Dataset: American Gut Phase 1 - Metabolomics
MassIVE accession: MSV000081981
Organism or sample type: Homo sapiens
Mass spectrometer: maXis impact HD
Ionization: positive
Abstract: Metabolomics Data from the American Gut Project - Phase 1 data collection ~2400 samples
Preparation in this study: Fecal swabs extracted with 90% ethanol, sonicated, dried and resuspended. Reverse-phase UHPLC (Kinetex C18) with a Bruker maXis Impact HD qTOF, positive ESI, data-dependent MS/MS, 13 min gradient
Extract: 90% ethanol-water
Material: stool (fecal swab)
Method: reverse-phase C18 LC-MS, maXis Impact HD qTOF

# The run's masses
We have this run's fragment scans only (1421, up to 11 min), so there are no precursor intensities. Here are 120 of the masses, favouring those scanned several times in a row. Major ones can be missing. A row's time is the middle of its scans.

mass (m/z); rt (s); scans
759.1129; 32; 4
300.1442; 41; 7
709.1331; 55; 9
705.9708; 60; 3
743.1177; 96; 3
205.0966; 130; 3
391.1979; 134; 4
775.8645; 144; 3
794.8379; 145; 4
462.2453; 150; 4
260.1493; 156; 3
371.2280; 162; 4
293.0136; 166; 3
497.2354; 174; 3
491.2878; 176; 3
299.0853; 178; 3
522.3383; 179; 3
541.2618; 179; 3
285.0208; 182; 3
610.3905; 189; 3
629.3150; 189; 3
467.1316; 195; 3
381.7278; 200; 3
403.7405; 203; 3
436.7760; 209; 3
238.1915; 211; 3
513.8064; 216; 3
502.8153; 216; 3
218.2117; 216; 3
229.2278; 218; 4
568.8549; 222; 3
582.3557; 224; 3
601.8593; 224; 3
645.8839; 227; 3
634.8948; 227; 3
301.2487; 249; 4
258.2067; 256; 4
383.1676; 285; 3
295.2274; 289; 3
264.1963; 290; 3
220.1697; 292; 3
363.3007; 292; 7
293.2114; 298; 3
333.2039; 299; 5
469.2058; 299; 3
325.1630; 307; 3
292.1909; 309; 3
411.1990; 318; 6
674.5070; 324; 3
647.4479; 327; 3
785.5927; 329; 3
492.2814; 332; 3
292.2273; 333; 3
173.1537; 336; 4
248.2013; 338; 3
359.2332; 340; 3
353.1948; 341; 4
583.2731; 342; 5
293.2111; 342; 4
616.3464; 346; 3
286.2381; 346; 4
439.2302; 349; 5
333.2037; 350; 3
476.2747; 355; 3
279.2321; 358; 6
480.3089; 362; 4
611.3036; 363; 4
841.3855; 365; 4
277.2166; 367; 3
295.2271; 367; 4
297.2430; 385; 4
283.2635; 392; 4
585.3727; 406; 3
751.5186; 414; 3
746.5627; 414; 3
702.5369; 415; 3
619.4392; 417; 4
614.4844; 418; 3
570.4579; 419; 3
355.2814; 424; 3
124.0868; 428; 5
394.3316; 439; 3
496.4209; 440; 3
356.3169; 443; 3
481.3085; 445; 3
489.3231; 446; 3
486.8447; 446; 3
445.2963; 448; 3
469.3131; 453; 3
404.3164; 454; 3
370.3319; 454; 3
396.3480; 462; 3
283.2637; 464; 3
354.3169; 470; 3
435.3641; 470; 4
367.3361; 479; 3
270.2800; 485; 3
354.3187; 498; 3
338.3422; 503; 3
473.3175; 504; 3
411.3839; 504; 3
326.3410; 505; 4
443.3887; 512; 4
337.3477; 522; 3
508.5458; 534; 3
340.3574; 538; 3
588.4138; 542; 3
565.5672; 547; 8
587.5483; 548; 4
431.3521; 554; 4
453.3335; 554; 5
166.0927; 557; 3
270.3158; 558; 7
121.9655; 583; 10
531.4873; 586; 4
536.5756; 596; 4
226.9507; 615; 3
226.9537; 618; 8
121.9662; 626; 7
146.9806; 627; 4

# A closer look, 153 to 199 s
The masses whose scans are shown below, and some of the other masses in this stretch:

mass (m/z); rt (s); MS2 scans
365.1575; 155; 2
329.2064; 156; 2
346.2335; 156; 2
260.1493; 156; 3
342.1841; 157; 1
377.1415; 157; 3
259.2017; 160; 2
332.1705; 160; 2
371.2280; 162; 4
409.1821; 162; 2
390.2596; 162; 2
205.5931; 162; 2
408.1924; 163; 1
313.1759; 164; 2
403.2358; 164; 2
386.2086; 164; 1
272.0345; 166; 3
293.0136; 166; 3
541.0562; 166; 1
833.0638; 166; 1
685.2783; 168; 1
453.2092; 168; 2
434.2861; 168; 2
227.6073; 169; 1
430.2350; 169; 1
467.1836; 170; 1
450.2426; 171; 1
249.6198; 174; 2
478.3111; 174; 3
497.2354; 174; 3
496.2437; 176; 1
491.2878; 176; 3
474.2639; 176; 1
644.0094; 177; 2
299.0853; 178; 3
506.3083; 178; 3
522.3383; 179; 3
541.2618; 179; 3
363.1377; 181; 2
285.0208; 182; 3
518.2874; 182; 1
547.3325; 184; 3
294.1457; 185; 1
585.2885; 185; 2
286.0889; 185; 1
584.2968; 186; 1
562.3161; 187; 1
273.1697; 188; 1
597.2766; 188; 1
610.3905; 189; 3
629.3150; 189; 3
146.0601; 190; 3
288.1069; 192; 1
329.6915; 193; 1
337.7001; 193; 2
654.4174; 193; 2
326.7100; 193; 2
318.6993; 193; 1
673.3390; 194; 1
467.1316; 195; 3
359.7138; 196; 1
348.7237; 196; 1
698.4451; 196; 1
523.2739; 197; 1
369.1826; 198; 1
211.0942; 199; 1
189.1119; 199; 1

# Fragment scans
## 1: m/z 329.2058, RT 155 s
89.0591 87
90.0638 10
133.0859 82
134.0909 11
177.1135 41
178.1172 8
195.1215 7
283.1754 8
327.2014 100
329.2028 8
Low-mass fragments fit 133.0859 C6H13O3+, 89.0591 C4H9O2+.

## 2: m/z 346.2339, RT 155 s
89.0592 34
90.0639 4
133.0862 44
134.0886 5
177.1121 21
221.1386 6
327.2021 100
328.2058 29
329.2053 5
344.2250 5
Low-mass fragments fit 133.0862 C6H13O3+, 89.0592 C4H9O2+.

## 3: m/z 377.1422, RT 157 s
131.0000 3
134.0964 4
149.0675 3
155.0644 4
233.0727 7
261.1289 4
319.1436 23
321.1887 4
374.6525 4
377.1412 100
Tentative composition C14H26NaO10+. This scan alone may not settle the call.

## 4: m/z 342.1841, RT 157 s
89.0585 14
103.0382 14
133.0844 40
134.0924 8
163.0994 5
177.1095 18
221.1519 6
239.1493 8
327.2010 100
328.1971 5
Likely magnesium adduct ion: MgC18H28N3S+. Confidence 0.64.

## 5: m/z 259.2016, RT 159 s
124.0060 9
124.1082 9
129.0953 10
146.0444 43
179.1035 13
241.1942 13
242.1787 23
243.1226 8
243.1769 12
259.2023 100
Unassigned.

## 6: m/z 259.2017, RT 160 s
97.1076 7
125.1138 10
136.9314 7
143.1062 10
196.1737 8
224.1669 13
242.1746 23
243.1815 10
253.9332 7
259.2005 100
Tentative composition C13H27N2O3+.

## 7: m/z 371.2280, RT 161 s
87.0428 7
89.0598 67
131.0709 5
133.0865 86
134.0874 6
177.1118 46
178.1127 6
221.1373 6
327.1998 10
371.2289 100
Likely Octaethylene glycol, OCCOCCOCCOCCOCCOCCOCCOCCO (C16H34O9, [M+H]+). Confidence 0.88.
Candidates for C16H34O9 [M+H]+, with the chance of each:
Octaethylene glycol, OCCOCCOCCOCCOCCOCCOCCOCCO 0.88
not listed 0.12
Fragment ions:
89.0598 C4H9O2+ (piece *CCOCCO)
131.0709 C6H11O3+
133.0865 C6H13O3+ (piece *CCOCCOCCO)
177.1118 C8H17O4+ (piece *CCOCCOCCOCCO)
221.1373 C10H21O5+ (piece *CCOCCOCCOCCOCCO)
327.1998 C14H31O8+
371.2289 C16H35O9+ (precursor)

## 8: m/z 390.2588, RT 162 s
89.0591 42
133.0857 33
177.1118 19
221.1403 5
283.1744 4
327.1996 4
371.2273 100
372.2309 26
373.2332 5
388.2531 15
Low-mass fragments fit 133.0857 C6H13O3+, 89.0591 C4H9O2+.

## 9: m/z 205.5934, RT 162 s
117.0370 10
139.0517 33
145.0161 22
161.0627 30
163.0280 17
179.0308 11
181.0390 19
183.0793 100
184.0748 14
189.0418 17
No confident match or formula.

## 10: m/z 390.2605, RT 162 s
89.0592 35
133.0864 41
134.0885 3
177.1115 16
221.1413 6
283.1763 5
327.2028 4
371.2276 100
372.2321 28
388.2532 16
Low-mass fragments fit 133.0864 C6H13O3+, 89.0592 C4H9O2+.

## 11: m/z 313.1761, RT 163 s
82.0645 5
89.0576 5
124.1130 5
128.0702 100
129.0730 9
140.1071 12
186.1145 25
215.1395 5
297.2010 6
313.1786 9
Tentative composition C15H25N2O5+. Confidence 0.53.
Fragment ions:
82.0645 C5H8N+
128.0702 C6H10NO2+
140.1071 C8H14NO+
186.1145 C12H14N2+•
215.1395 C10H19N2O3+
313.1786 C15H25N2O5+ (precursor)

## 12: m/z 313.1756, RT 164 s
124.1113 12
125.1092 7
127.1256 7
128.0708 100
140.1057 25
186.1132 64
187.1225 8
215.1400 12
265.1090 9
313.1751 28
Tentative composition C15H25N2O5+. Confidence 0.55.
Fragment ions:
124.1113 C8H14N+
128.0708 C6H10NO2+
186.1132 C9H16NO3+
187.1225 C12H15N2+
313.1751 C15H25N2O5+ (precursor)

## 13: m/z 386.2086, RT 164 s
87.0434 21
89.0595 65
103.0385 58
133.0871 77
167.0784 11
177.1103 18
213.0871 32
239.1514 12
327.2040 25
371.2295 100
Low-mass fragments fit 103.0385 C4H7O3+, 89.0595 C4H9O2+, 87.0434 C4H7O2+.

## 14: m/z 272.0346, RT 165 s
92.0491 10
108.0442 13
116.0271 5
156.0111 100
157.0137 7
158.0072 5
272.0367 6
[M+H]+ of C9H10N4O2S2; best candidate, uncertain: sulfamethizole, Cc1nnc(NS(=O)(=O)c2ccc(N)cc2)s1. What was isolated is the M+1 isotope of that ion. Confidence 0.58.

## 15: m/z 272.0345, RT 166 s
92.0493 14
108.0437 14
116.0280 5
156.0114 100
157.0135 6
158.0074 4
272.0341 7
[M+H]+ of C9H10N4O2S2; best candidate, uncertain: sulfamethizole, Cc1nnc(NS(=O)(=O)c2ccc(N)cc2)s1. What was isolated is the M+1 isotope of that ion. Confidence 0.54.

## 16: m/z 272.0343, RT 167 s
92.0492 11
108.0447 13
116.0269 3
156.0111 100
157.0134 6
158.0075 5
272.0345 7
[M+H]+ of C9H10N4O2S2; best candidate, uncertain: sulfamethizole, Cc1nnc(NS(=O)(=O)c2ccc(N)cc2)s1. What was isolated is the M+1 isotope of that ion. Confidence 0.52.

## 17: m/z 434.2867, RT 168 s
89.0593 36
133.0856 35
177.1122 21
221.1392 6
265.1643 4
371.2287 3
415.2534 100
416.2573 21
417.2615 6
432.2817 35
Low-mass fragments fit 133.0856 C6H13O3+, 89.0593 C4H9O2+.

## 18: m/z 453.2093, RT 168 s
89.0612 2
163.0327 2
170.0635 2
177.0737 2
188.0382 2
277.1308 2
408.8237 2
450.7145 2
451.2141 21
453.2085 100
Tentative composition C24H31F2O6+. This scan alone may not settle the call.

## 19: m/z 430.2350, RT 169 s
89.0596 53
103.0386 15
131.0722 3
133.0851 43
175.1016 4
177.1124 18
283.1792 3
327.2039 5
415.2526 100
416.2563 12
Low-mass fragments fit 103.0386 C4H7O3+, 89.0596 C4H9O2+.

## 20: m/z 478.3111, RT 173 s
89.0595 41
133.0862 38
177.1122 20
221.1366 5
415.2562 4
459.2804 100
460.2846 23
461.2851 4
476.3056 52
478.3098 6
Low-mass fragments fit 133.0862 C6H13O3+, 89.0595 C4H9O2+.

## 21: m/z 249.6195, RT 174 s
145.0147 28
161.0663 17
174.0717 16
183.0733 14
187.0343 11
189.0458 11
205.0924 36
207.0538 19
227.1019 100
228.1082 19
Unknown.

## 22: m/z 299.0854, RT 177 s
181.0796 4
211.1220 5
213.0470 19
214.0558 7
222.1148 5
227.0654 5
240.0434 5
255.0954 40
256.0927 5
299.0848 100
Tentative composition C16H15N2O2S+. Confidence 0.72.
Fragment ions:
211.1220 C14H15N2+
213.0470 C12H9N2S+
214.0558 C12H10N2S+•
222.1148 C15H14N2+•
255.0954 C15H15N2S+
299.0848 C16H15N2O2S+ (precursor)

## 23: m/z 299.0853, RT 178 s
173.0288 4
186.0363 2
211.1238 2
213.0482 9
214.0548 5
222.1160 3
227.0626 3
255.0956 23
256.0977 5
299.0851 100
Tentative composition C16H15N2O2S+. Confidence 0.72.
Fragment ions:
173.0288 C10H7NS+•
186.0363 C11H8NS+
213.0482 C12H9N2S+
255.0956 C15H15N2S+
299.0851 C16H15N2O2S+ (precursor)

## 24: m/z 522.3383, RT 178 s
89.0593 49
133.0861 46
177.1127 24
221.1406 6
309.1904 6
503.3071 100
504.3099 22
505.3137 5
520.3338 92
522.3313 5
Low-mass fragments fit 133.0861 C6H13O3+, 89.0593 C4H9O2+.

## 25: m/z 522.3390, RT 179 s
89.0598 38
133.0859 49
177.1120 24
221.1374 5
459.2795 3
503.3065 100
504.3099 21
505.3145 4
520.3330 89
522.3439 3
Low-mass fragments fit 133.0859 C6H13O3+, 89.0598 C4H9O2+.

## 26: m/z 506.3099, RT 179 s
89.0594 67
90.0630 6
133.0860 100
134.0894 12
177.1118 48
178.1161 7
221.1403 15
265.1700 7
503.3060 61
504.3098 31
Low-mass fragments fit 133.0860 C6H13O3+, 89.0594 C4H9O2+.

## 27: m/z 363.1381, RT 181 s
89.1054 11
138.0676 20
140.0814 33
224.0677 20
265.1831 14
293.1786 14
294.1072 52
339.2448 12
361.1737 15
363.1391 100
Low-mass fragments fit 140.0814 C6H10N3O+.

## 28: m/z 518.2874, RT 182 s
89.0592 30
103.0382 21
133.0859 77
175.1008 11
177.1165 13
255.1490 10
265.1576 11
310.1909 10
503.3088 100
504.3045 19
Low-mass fragments fit 133.0859 C6H13O3+, 89.0592 C4H9O2+.

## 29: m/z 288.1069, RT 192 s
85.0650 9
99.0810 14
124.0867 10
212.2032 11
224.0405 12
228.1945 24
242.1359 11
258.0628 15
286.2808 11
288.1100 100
Low-mass fragments fit 124.0867 C6H10N3+, 99.0810 C6H11O+, 85.0650 C5H9O+.

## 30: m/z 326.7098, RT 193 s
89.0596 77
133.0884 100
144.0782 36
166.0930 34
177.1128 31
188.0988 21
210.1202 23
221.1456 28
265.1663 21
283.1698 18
Low-mass fragments fit 89.0596 C4H9O2+.

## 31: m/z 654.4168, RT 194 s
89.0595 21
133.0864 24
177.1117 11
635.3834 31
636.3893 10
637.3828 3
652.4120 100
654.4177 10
Tentative composition C28H62NO15+. What was isolated is the M+2 isotope of that ion. Confidence 0.58.

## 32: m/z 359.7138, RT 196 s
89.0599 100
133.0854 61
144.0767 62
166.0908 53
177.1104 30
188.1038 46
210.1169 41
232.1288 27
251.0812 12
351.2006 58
Low-mass fragments fit 144.0767 C5H10N3O2+, 89.0599 C4H9O2+.

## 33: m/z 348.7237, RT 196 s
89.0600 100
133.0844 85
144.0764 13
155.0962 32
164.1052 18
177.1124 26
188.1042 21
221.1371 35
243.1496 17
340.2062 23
Low-mass fragments fit 144.0764 C5H10N3O2+, 89.0600 C4H9O2+.

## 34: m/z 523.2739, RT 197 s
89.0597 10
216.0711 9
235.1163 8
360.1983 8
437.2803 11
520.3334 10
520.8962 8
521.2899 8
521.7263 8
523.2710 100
Tentative composition C22H44NaO12+. This ion alone may not settle the call.

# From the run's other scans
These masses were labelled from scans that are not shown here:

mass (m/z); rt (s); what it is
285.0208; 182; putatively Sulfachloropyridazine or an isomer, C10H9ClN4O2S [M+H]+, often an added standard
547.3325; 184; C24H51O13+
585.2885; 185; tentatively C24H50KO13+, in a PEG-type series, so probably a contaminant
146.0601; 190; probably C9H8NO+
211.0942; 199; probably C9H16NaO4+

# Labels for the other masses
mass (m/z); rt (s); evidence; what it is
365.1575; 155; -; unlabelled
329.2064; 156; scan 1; unlabelled
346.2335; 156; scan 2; unlabelled
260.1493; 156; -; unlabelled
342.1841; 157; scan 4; probably a magnesium adduct ion
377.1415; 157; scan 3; tentatively C14H26NaO10+
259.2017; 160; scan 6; tentatively C13H27N2O3+
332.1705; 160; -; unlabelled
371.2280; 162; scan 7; likely Octaethylene glycol, C16H34O9 [M+H]+, usually a lab contaminant
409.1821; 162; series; probably an ethoxylated polymer, in a series 44.026 Da apart in neutral mass
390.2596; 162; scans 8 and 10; unlabelled
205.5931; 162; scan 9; unlabelled
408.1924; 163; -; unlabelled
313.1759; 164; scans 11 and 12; tentatively C15H25N2O5+
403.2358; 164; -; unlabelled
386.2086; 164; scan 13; unlabelled
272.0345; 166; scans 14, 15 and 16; perhaps an isotope peak of C9H11N4O2S2+
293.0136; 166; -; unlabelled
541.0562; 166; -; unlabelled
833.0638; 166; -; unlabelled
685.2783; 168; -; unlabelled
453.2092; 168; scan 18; tentatively C24H31F2O6+, in a PEG-type series, so probably a contaminant
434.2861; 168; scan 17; unlabelled
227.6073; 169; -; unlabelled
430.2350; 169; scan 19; unlabelled
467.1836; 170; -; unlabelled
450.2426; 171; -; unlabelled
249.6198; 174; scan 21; unlabelled
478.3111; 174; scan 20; unlabelled
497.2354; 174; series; probably an ethoxylated polymer, in a series 44.026 Da apart in neutral mass
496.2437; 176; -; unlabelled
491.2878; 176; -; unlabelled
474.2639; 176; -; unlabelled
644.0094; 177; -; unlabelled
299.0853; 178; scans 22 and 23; tentatively C16H15N2O2S+
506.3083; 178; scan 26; unlabelled
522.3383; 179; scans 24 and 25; unlabelled
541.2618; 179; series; probably an ethoxylated polymer, in a series 44.026 Da apart in neutral mass
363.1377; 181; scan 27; unlabelled
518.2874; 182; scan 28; unlabelled
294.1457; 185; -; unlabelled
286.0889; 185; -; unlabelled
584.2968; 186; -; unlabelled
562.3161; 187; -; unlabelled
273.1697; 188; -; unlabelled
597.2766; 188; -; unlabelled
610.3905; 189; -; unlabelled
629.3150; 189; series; probably an ethoxylated polymer, in a series 44.026 Da apart in neutral mass
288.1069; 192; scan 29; unlabelled
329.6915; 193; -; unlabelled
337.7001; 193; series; probably an ethoxylated polymer, in a series 44.026 Da apart in neutral mass
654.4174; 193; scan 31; perhaps an isotope peak of C28H62NO15+
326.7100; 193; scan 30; unlabelled
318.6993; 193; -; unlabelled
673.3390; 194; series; probably an ethoxylated polymer, in a series 44.026 Da apart in neutral mass
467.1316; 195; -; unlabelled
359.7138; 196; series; probably an ethoxylated polymer, in a series 44.026 Da apart in neutral mass
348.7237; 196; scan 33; unlabelled
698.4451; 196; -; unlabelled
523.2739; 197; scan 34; tentatively C22H44NaO12+
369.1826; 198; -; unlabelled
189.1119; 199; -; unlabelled